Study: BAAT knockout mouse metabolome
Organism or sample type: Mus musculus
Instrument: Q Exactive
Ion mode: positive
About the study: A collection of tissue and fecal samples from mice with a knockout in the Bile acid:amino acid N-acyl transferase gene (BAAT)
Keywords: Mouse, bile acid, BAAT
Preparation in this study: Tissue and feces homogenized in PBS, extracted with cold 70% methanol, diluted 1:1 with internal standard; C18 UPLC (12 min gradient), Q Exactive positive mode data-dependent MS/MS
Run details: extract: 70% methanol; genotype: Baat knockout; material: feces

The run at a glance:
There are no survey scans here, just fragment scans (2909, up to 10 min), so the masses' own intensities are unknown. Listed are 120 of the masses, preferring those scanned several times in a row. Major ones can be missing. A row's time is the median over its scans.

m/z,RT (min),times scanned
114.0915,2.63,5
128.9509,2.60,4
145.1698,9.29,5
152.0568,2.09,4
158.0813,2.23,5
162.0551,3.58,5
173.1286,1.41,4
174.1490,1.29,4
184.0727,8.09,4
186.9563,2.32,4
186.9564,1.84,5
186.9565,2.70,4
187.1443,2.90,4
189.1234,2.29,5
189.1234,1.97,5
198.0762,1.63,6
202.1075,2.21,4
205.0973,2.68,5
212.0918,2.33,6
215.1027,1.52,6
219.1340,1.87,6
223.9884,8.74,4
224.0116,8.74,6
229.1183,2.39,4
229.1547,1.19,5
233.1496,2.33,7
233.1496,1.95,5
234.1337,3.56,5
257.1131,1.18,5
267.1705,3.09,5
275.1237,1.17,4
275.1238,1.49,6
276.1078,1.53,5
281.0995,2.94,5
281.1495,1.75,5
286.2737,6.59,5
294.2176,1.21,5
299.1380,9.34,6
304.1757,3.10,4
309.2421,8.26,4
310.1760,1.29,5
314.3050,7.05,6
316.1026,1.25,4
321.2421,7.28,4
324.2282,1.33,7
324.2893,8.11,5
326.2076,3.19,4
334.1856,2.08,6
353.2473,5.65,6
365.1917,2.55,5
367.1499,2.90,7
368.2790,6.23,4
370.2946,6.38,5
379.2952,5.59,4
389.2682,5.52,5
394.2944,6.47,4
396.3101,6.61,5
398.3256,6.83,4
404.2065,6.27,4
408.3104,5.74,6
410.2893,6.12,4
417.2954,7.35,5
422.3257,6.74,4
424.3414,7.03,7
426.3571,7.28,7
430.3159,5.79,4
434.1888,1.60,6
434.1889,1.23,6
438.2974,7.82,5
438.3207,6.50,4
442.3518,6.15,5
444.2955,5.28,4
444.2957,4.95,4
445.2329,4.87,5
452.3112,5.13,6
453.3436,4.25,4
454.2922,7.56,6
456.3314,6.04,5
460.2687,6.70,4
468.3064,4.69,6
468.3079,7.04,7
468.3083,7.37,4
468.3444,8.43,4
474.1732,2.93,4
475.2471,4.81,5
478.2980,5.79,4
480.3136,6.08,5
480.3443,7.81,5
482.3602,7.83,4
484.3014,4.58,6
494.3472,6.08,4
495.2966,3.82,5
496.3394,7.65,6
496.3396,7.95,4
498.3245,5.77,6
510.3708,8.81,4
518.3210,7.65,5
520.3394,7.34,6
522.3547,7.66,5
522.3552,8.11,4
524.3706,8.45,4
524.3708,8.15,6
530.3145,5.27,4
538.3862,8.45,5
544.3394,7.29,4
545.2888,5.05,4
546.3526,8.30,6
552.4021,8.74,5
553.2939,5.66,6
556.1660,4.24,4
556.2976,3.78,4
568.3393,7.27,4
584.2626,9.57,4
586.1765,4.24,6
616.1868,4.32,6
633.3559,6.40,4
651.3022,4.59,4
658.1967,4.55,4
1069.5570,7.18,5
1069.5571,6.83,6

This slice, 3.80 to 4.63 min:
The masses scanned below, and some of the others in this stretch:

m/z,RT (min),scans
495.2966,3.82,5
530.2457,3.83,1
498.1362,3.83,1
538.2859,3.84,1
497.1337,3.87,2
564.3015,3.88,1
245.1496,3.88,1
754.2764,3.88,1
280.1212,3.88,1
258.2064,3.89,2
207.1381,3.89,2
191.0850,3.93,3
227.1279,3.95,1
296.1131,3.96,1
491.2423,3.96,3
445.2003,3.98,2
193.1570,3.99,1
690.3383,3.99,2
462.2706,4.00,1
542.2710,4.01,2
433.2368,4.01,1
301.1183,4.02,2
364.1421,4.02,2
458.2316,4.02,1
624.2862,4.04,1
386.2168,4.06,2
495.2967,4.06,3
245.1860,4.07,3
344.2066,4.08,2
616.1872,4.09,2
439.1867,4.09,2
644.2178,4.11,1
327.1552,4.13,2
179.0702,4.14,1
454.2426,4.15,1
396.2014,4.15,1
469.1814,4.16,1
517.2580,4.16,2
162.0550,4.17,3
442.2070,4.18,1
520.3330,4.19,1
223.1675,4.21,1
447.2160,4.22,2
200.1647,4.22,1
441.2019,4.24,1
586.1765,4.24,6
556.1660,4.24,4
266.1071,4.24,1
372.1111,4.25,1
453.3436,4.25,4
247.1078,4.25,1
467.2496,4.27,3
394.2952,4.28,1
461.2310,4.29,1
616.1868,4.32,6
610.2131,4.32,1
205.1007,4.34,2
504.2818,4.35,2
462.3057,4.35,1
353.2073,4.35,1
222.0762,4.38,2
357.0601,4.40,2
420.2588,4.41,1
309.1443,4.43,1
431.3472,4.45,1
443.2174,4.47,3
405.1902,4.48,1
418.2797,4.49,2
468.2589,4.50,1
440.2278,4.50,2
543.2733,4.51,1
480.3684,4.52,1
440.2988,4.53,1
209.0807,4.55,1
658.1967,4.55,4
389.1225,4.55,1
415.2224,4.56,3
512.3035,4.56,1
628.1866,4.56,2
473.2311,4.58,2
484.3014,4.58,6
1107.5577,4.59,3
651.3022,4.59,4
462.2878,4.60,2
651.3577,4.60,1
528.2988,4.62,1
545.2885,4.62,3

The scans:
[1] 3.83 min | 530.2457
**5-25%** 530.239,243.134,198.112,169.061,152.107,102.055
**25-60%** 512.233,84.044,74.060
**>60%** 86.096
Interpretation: Likely formula C22H35N5O10 ([M+H]+, ion C22H36N5O10+). (p = 0.85).
Structure candidates for C22H35N5O10 [M+H]+, most likely first: CCC(C)C1NC(=O)C(CCC(=O)O)NC(=O)C(C(C)O)NC(=O)CNC(=O)C(CCC(=O)O)NC1=O (in silico), p=11%; CCC(C)C1NC(=O)C(CCC(=O)O)NC(=O)C(CCC(=O)O)NC(=O)CNC(=O)C(C(C)O)NC1=O (in silico), p=3%; other, p=86%
Peaks: 74.060 = C3H8NO+; 84.044 = C4H6NO+; 86.096 = C5H12N+; 102.055 = C4H8NO2+; 152.107 = C9H14NO+; 169.061 = C7H9N2O3+; 198.112 = C10H16NO3+; 243.134 = C11H19N2O4+; 512.233 = C22H34N5O9+ loss of H2O; 530.239 = C22H36N5O10+ precursor

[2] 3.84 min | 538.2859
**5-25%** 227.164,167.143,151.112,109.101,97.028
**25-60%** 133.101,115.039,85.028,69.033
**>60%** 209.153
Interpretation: Likely formula C24H40O12 ([M+NH4]+, ion C24H44NO12+). (p = 0.90).
Peaks: 69.033 = C4H5O+; 85.028 = C4H5O2+; 97.028 = C5H5O2+; 109.101 = C8H13+; 115.039 = C5H7O3+; 133.101 = C10H13+; 151.112 = C10H15O+; 167.143 = C11H19O+; 209.153 = C13H21O2+; 227.164 = C13H23O3+

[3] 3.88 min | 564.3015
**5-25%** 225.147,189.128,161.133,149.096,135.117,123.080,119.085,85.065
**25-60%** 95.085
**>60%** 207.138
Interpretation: Likely formula C26H42O12 ([M+NH4]+, ion C26H46NO12+). (p = 0.96).
Peaks: 85.065 = C5H9O+; 95.085 = C7H11+; 119.085 = C9H11+; 123.080 = C8H11O+; 135.117 = C10H15+; 149.096 = C10H13O+; 161.133 = C12H17+; 189.128 = C13H17O+; 207.138 = C13H19O2+; 225.147 = C13H21O3+

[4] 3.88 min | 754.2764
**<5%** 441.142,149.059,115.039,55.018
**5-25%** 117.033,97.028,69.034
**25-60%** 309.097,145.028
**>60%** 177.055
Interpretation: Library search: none. Ranked ion formulas (unconfirmed): C31H48NO20+, score 0.86; C44H40N3O9+, score 0.09. Under C31H48NO20+: assigned product ions: 309.097 C15H17O7+, 177.055 C10H9O3+, 145.028 C9H5O2+, 117.033 C8H5O+, 97.028 C5H5O2+, 69.034 C4H5O+.

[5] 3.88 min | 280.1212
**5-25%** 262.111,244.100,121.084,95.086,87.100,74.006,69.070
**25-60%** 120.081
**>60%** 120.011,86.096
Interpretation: Likely formula C11H21NO5S ([M+H]+, ion C11H22NO5S+). (p = 0.95). Likely class: Carboxylic acids and derivatives.
Structure candidates for C11H21NO5S [M+H]+, most likely first: CCCCCC(O)C(SCC(N)C(=O)O)C(=O)O (in silico), p=12%; CCCCCC(SCC(N)C(=O)O)C(O)C(=O)O (in silico), p=3%; other, p=85%
Peaks: 69.070 = C5H9+; 74.006 = C2H4NS+; 86.096 = C5H12N+ loss of C6H10O5S; 95.086 = C7H11+ loss of C4H11NO5S; 120.011 = C3H6NO2S+ loss of C8H16O3; 120.081 = C8H10N+; 244.100 = C11H18NO3S+ loss of 2 H2O; 262.111 = C11H20NO4S+ loss of H2O

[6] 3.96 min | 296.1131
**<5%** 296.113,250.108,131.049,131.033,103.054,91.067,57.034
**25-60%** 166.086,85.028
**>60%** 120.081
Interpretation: Likely formula C14H17NO6 ([M+H]+, ion C14H18NO6+). (p = 0.99).
Structure candidates for C14H17NO6 [M+H]+, most likely first: O=C(CCC(O)C(=O)O)NC(Cc1ccccc1)C(=O)O (in silico), p=20%; 2-[[(1R)-1-carboxy-2-phenylethyl]amino]pentanedioic acid, O=C(O)CCC(NC(Cc1ccccc1)C(=O)O)C(=O)O, p=3%; other, p=77%
Peaks: 85.028 = C4H5O2+; 120.081 = C8H10N+ loss of C6H8O6; 166.086 = C9H12NO2+ loss of C5H6O4; 296.113 = C14H18NO6+ precursor

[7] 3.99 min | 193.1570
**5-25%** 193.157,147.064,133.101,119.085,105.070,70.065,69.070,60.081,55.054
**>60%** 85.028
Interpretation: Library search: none. No confident formula. By mass alone: 133.101 C10H13+, 119.085 C9H11+, 105.070 C8H9+, 69.070 C5H9+, 55.054 C4H7+.

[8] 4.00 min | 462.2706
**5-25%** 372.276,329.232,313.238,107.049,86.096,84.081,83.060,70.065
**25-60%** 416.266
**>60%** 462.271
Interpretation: Tentative composition C23H36N5O5+. Another ion of the same compound would help confirm this. (p = 0.75).
Peaks: 70.065 = C4H8N+; 83.060 = C4H7N2+; 84.081 = C5H10N+; 86.096 = C5H12N+; 107.049 = C7H7O+; 372.276 = C21H34N5O+ loss of C2H2O4; 416.266 = C22H34N5O3+ loss of CH2O2; 462.271 = C23H36N5O5+ precursor

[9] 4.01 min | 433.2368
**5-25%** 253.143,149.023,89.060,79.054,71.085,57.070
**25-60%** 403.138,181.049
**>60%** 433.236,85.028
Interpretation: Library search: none. No confident formula. By mass alone: 89.060 C4H9O2+, 85.028 C4H5O2+, 79.054 C6H7+, 71.085 C5H11+, 57.070 C4H9+. Possible markers: 89.060 (polyethylene glycol unit).

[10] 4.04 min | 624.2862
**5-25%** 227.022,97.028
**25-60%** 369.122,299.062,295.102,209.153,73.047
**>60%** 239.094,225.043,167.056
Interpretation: Tentative composition C27H46NO15+. (p = 0.60).
Peaks: 97.028 = C5H5O2+; 167.056 = C5H11O6+; 209.153 = C13H21O2+; 225.043 = C13H7NO3+•; 239.094 = C15H13NO2+•; 295.102 = C11H19O9+; 299.062 = C9H15O11+

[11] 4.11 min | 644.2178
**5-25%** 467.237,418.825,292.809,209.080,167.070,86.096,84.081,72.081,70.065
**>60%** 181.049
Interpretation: Ion formula C28H38NO16+; adduct and structure open. (p = 0.96).
Peaks: 167.070 = C9H11O3+; 181.049 = C9H9O4+; 209.080 = C11H13O4+

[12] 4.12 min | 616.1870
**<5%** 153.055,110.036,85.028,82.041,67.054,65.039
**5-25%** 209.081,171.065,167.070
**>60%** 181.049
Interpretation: Likely formula C26H30O16 ([M+NH4]+, ion C26H34NO16+). (p = 0.96).
Peaks: 65.039 = C5H5+; 167.070 = C9H11O3+; 171.065 = C8H11O4+; 181.049 = C9H9O4+; 209.081 = C11H13O4+

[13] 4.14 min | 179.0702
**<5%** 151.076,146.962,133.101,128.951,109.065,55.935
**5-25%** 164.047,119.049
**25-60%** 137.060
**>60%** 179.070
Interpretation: Ion formula C10H11O3+; adduct and structure open. (p = 1.00).
Peaks: 119.049 = C8H7O+ loss of C2H4O2; 137.060 = C8H9O2+ loss of C2H2O; 151.076 = C9H11O2+ loss of CO; 164.047 = C9H8O3+•; 179.070 = C10H11O3+ precursor

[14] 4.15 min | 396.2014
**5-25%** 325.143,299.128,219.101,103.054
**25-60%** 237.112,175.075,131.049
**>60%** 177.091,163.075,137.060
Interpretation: Likely formula C20H26O7 ([M+NH4]+, ion C20H30NO7+). (p = 1.00).
Structure candidates for C20H26O7 [M+NH4]+, most likely first: 4,7,9,9'-Tetrahydroxy-3,3'-dimethoxy-8-O-4'-neolignan, COc1cc(C(O)C(CO)Oc2ccc(CCCO)cc2OC)ccc1O, p=11%; 7-hydroxysecoisolariciresinol, COc1cc(CC(CO)C(CO)C(O)c2ccc(O)c(OC)c2)ccc1O, p=6%; other, p=83%
Peaks: 103.054 = C8H7+; 131.049 = C9H7O+; 137.060 = C8H9O2+; 163.075 = C10H11O2+; 175.075 = C11H11O2+; 177.091 = C11H13O2+; 219.101 = C13H15O3+ loss of C7H15NO4; 237.112 = C13H17O4+ loss of C7H13NO3; 299.128 = C18H19O4+; 325.143 = C20H21O4+

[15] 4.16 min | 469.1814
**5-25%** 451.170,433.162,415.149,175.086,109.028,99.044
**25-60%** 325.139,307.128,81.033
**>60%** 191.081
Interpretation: Likely formula C21H28N2O10 ([M+H]+, ion C21H29N2O10+). (p = 0.92).
Peaks: 81.033 = C5H5O+; 99.044 = C5H7O2+; 109.028 = C6H5O2+; 175.086 = C10H11N2O+; 191.081 = C10H11N2O2+; 307.128 = C15H19N2O5+ loss of C6H10O5; 325.139 = C15H21N2O6+ loss of C6H8O4; 415.149 = C21H23N2O7+ loss of 3 H2O; 433.162 = C21H25N2O8+ loss of 2 H2O; 451.170 = C21H27N2O9+ loss of H2O

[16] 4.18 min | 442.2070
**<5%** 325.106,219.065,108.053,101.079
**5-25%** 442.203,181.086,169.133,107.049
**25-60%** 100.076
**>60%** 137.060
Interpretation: Tentative composition C21H32NO9+. (p = 0.79).
Peaks: 107.049 = C7H7O+; 137.060 = C8H9O2+; 181.086 = C10H13O3+; 219.065 = C12H11O4+; 442.203 = C21H32NO9+ precursor

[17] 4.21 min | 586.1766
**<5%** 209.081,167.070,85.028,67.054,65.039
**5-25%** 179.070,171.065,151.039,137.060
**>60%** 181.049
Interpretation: Likely formula C25H28O15 ([M+NH4]+, ion C25H32NO15+). (p = 0.94).
Peaks: 65.039 = C5H5+; 137.060 = C8H9O2+; 151.039 = C8H7O3+; 171.065 = C8H11O4+; 179.070 = C10H11O3+; 181.049 = C9H9O4+

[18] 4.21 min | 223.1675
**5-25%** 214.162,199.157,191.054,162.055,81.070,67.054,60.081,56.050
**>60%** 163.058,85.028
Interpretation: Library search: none. No confident formula. By mass alone: 85.028 C4H5O2+, 81.070 C6H9+, 67.054 C5H7+, 60.081 C3H10N+. Possible markers: 85.028 (the acylcarnitine marker).

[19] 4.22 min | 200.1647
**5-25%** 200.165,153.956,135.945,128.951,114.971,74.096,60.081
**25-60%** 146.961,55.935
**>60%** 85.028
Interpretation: Ion formula C11H22NO2+; adduct and structure open. (p = 0.97).
Peaks: 60.081 = C3H10N+ loss of C8H12O2; 74.096 = C4H12N+ loss of C7H10O2; 85.028 = C4H5O2+ loss of C7H17N; 200.165 = C11H22NO2+ precursor

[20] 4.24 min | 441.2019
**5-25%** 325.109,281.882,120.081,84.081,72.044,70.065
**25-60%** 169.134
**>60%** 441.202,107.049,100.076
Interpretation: Tentative composition C24H29N2O6+. This spectrum alone may not be enough to confirm it. (p = 0.53).
Structure candidates for C24H28N2O6 [M+H]+, most likely first: Diferuloyl putrescine, COc1cc(C=CC(=O)NCCCCNC(=O)C=Cc2ccc(O)c(OC)c2)ccc1O, p=43%; other, p=57%
Peaks: 70.065 = C4H8N+; 72.044 = C3H6NO+; 84.081 = C5H10N+; 100.076 = C5H10NO+; 107.049 = C7H7O+; 120.081 = C8H10N+; 169.134 = C9H17N2O+; 325.109 = C22H15NO2+•; 441.202 = C24H29N2O6+ precursor

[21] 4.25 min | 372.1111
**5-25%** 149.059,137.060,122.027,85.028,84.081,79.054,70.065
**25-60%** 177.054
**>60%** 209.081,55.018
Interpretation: Likely formula C16H21NO7S ([M+H]+, ion C16H22NO7S+). (p = 0.78).
Peaks: 55.018 = C3H3O+; 70.065 = C4H8N+; 79.054 = C6H7+; 84.081 = C5H10N+; 85.028 = C4H5O2+; 122.027 = C3H8NO2S+; 137.060 = C8H9O2+; 149.059 = C9H9O2+; 177.054 = C10H9O3+ loss of C6H13NO4S; 209.081 = C11H13O4+ loss of C5H9NO3S

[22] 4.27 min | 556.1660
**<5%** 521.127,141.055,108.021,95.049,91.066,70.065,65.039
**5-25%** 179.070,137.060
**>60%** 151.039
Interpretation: Tentative composition C24H30NO14+. (p = 0.67).
Structure candidates for C24H26O14 [M+NH4]+, most likely first: COc1cc(CCC(=O)OC(C(=O)O)C(O)C(O)C(OC(=O)c2ccc(O)c(OC)c2)C(=O)O)ccc1O (in silico), p=10%; other, p=90%
Peaks: 137.060 = C8H9O2+; 151.039 = C8H7O3+; 179.070 = C10H11O3+

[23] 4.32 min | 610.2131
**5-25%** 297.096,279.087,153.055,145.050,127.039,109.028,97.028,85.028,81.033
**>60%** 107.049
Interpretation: Tentative composition C28H36NO14+. (p = 0.70).
Peaks: 81.033 = C5H5O+; 85.028 = C4H5O2+; 97.028 = C5H5O2+; 107.049 = C7H7O+; 109.028 = C6H5O2+; 127.039 = C6H7O3+; 145.050 = C6H9O4+; 153.055 = C8H9O3+; 279.087 = C14H15O6+; 297.096 = C14H17O7+

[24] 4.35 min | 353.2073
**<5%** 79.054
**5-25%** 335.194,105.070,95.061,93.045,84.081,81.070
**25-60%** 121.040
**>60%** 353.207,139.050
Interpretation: Tentative composition C18H29N2O5+. (p = 0.64).
Peaks: 79.054 = C6H7+; 81.070 = C6H9+; 84.081 = C5H10N+; 93.045 = C5H5N2+; 95.061 = C5H7N2+; 105.070 = C8H9+; 121.040 = C6H5N2O+; 139.050 = C6H7N2O2+; 353.207 = C18H29N2O5+ precursor

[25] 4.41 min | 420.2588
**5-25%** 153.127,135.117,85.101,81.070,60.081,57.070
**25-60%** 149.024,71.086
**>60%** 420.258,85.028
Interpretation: Tentative composition C20H38NO8+. (p = 0.56).
Peaks: 57.070 = C4H9+; 60.081 = C3H10N+; 71.086 = C5H11+; 81.070 = C6H9+; 85.028 = C4H5O2+; 85.101 = C6H13+; 135.117 = C10H15+; 149.024 = C8H5O3+; 153.127 = C10H17O+; 420.258 = C20H38NO8+ precursor

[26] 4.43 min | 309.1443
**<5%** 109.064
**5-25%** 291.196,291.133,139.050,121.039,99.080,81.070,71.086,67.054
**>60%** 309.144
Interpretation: Likely formula C15H20N2O5 ([M+H]+, ion C15H21N2O5+). (p = 0.93).
Peaks: 67.054 = C5H7+; 71.086 = C5H11+; 81.070 = C6H9+; 99.080 = C6H11O+; 109.064 = C7H9O+; 121.039 = C6H5N2O+ loss of C9H16O4; 139.050 = C6H7N2O2+ loss of C9H14O3; 291.133 = C15H19N2O4+ loss of H2O; 309.144 = C15H21N2O5+ precursor

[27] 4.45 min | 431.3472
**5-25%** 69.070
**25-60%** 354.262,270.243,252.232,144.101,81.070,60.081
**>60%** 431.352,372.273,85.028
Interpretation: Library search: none. Ranked ion formulas (unconfirmed): C23H47N2O5+, score 0.62. Under C23H47N2O5+: fragment formulas: 372.273 C20H38NO5+, 270.243 C16H32NO2+, 252.232 C16H30NO+, 144.101 C7H14NO2+, 85.028 C4H5O2+, 81.070 C6H9+, 69.070 C5H9+, 60.081 C3H10N+. Losses from the precursor: C3H9N to 372.273.

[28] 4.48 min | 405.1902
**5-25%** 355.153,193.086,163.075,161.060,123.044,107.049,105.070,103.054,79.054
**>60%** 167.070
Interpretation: Ion formula C22H29O7+; adduct and structure open. (p = 1.00).
Peaks: 79.054 = C6H7+; 103.054 = C8H7+; 105.070 = C8H9+; 107.049 = C7H7O+; 123.044 = C7H7O2+; 161.060 = C10H9O2+; 163.075 = C10H11O2+; 167.070 = C9H11O3+; 193.086 = C11H13O3+; 355.153 = C21H23O5+

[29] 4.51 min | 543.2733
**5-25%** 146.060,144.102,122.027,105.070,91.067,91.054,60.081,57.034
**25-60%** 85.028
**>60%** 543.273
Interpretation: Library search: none. Ranked ion formulas (unconfirmed): C26H43N2O8S+, score 0.60. Under C26H43N2O8S+: fragments: 146.060 C9H8NO+, 144.102 C7H14NO2+, 122.027 C3H8NO2S+, 105.070 C8H9+, 91.054 C7H7+, 85.028 C4H5O2+, 60.081 C3H10N+, 57.034 C3H5O+.

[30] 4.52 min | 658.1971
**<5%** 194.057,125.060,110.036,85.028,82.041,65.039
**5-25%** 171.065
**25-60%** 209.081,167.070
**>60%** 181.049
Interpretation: Tentative composition C28H36NO17+. (p = 0.74).
Peaks: 65.039 = C5H5+; 167.070 = C9H11O3+; 171.065 = C8H11O4+; 181.049 = C9H9O4+; 209.081 = C11H13O4+

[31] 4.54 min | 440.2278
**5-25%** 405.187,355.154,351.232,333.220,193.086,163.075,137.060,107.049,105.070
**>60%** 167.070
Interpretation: Likely formula C22H30O8 ([M+NH4]+, ion C22H34NO8+). (p = 0.94).
Structure candidates for C22H30O8 [M+NH4]+, most likely first: 5,5'-Dimethoxysecoisolariciresinol, COc1cc(CC(CO)C(CO)Cc2cc(OC)c(O)c(OC)c2)cc(OC)c1O, p=53%; other, p=47%
Peaks: 105.070 = C8H9+; 107.049 = C7H7O+; 137.060 = C8H9O2+; 163.075 = C10H11O2+; 167.070 = C9H11O3+; 193.086 = C11H13O3+; 355.154 = C21H23O5+

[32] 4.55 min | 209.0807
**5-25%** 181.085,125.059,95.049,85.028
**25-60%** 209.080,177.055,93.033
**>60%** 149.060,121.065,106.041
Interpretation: Ion formula C11H13O4+; adduct and structure open. (p = 1.00).
Peaks: 85.028 = C4H5O2+ loss of C7H8O2; 93.033 = C6H5O+ loss of C5H8O3; 95.049 = C6H7O+ loss of C5H6O3; 106.041 = C7H6O+•; 121.065 = C8H9O+ loss of C3H4O3; 125.059 = C7H9O2+ loss of C4H4O2; 149.060 = C9H9O2+ loss of C2H4O2; 177.055 = C10H9O3+ loss of CH4O; 181.085 = C10H13O3+ loss of CO; 209.080 = C11H13O4+ precursor

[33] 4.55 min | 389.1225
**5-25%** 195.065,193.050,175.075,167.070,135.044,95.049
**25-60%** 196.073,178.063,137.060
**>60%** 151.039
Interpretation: Likely formula C20H20O8 ([M+H]+, ion C20H21O8+). (p = 0.90).
Structure candidates for C20H20O8 [M+H]+, most likely first: COc1cc(C(=O)C(CO)Oc2ccc(C=CC(=O)O)cc2OC)ccc1O (in silico), p=13%; other, p=87%
Peaks: 95.049 = C6H7O+; 135.044 = C8H7O2+; 137.060 = C8H9O2+; 151.039 = C8H7O3+; 167.070 = C9H11O3+; 175.075 = C11H11O2+; 178.063 = C10H10O3+•; 193.050 = C10H9O4+ loss of C10H12O4; 195.065 = C10H11O4+ loss of C10H10O4; 196.073 = C10H12O4+•

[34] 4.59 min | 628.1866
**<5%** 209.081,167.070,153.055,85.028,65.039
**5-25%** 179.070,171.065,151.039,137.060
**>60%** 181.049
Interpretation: Ion formula C27H34NO16+; adduct and structure open. (p = 0.97).
Peaks: 65.039 = C5H5+; 137.060 = C8H9O2+; 151.039 = C8H7O3+; 171.065 = C8H11O4+; 179.070 = C10H11O3+; 181.049 = C9H9O4+

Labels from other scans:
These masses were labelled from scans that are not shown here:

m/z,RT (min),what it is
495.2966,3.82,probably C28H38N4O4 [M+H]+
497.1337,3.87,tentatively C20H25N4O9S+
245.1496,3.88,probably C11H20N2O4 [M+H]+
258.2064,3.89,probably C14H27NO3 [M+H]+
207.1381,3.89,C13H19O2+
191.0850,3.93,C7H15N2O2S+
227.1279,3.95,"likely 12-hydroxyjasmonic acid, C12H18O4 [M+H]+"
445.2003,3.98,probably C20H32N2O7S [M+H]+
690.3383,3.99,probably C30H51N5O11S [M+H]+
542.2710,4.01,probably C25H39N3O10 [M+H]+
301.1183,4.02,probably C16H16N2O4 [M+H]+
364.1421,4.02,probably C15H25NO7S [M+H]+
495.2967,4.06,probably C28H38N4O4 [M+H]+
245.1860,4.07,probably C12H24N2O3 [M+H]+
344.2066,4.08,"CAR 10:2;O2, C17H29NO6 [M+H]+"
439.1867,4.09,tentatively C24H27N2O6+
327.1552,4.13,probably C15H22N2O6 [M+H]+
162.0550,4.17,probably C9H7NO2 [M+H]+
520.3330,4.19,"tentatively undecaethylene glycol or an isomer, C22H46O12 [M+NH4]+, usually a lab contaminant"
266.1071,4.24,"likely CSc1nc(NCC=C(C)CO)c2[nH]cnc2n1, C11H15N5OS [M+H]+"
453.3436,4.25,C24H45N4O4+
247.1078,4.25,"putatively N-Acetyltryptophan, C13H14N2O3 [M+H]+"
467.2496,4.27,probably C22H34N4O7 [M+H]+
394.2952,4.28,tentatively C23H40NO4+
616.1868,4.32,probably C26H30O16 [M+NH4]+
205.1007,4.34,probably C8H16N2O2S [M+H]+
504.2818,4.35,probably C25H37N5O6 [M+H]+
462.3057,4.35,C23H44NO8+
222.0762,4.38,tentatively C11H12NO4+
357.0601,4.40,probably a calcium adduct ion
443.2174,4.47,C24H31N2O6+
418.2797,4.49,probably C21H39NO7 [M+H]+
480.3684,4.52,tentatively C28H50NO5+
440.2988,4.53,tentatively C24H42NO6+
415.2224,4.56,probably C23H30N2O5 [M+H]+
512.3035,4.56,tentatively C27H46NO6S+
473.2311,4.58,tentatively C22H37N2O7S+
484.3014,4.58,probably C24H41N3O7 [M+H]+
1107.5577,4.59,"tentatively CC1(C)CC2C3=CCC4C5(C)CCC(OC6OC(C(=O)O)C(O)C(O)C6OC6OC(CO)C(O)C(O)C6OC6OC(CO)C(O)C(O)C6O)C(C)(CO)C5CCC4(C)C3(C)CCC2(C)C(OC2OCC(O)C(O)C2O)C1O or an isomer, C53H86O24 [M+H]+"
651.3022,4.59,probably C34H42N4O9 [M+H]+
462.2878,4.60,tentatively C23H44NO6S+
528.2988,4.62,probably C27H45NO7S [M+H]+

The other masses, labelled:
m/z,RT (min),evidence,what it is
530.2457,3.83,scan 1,probably C22H35N5O10 [M+H]+
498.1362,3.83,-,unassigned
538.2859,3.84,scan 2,probably C24H40O12 [M+NH4]+
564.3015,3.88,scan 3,probably C26H42O12 [M+NH4]+
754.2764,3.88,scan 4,unassigned
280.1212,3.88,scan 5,probably C11H21NO5S [M+H]+
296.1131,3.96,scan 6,probably C14H17NO6 [M+H]+
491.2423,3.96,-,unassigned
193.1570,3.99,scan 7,unassigned
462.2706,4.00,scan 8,tentatively C23H36N5O5+
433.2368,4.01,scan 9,unassigned
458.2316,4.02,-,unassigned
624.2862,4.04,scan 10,tentatively C27H46NO15+
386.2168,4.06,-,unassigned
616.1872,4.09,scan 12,probably C26H30O16 [M+NH4]+
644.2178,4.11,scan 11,C28H38NO16+
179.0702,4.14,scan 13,C10H11O3+
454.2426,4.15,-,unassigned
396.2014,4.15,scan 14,probably C20H26O7 [M+NH4]+
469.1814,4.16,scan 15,probably C21H28N2O10 [M+H]+
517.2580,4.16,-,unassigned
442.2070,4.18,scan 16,tentatively C21H32NO9+
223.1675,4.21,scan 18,unassigned
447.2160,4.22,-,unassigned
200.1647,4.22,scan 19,C11H22NO2+
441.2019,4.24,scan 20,tentatively C24H29N2O6+
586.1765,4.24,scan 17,probably C25H28O15 [M+NH4]+
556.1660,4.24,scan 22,tentatively C24H30NO14+
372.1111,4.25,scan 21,probably C16H21NO7S [M+H]+
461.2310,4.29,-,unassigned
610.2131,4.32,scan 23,tentatively C28H36NO14+
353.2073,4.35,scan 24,tentatively C18H29N2O5+
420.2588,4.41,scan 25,tentatively C20H38NO8+
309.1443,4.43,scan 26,probably C15H20N2O5 [M+H]+
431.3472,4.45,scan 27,unassigned
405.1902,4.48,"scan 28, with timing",probably [M+H-H2O]+ of the molecule that gives 440.2278 (C22H30O8)
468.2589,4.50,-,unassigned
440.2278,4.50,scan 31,probably C22H30O8 [M+NH4]+
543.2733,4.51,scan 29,unassigned
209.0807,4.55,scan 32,C11H13O4+
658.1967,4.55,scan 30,tentatively C28H36NO17+
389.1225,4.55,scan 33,probably C20H20O8 [M+H]+
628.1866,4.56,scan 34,C27H34NO16+
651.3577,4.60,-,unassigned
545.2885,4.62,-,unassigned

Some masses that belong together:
- At 4.50 min, 2 masses probably come from one molecule, C22H30O8: 440.2278 [M+NH4]+ and 405.1902 [M+H-H2O]+.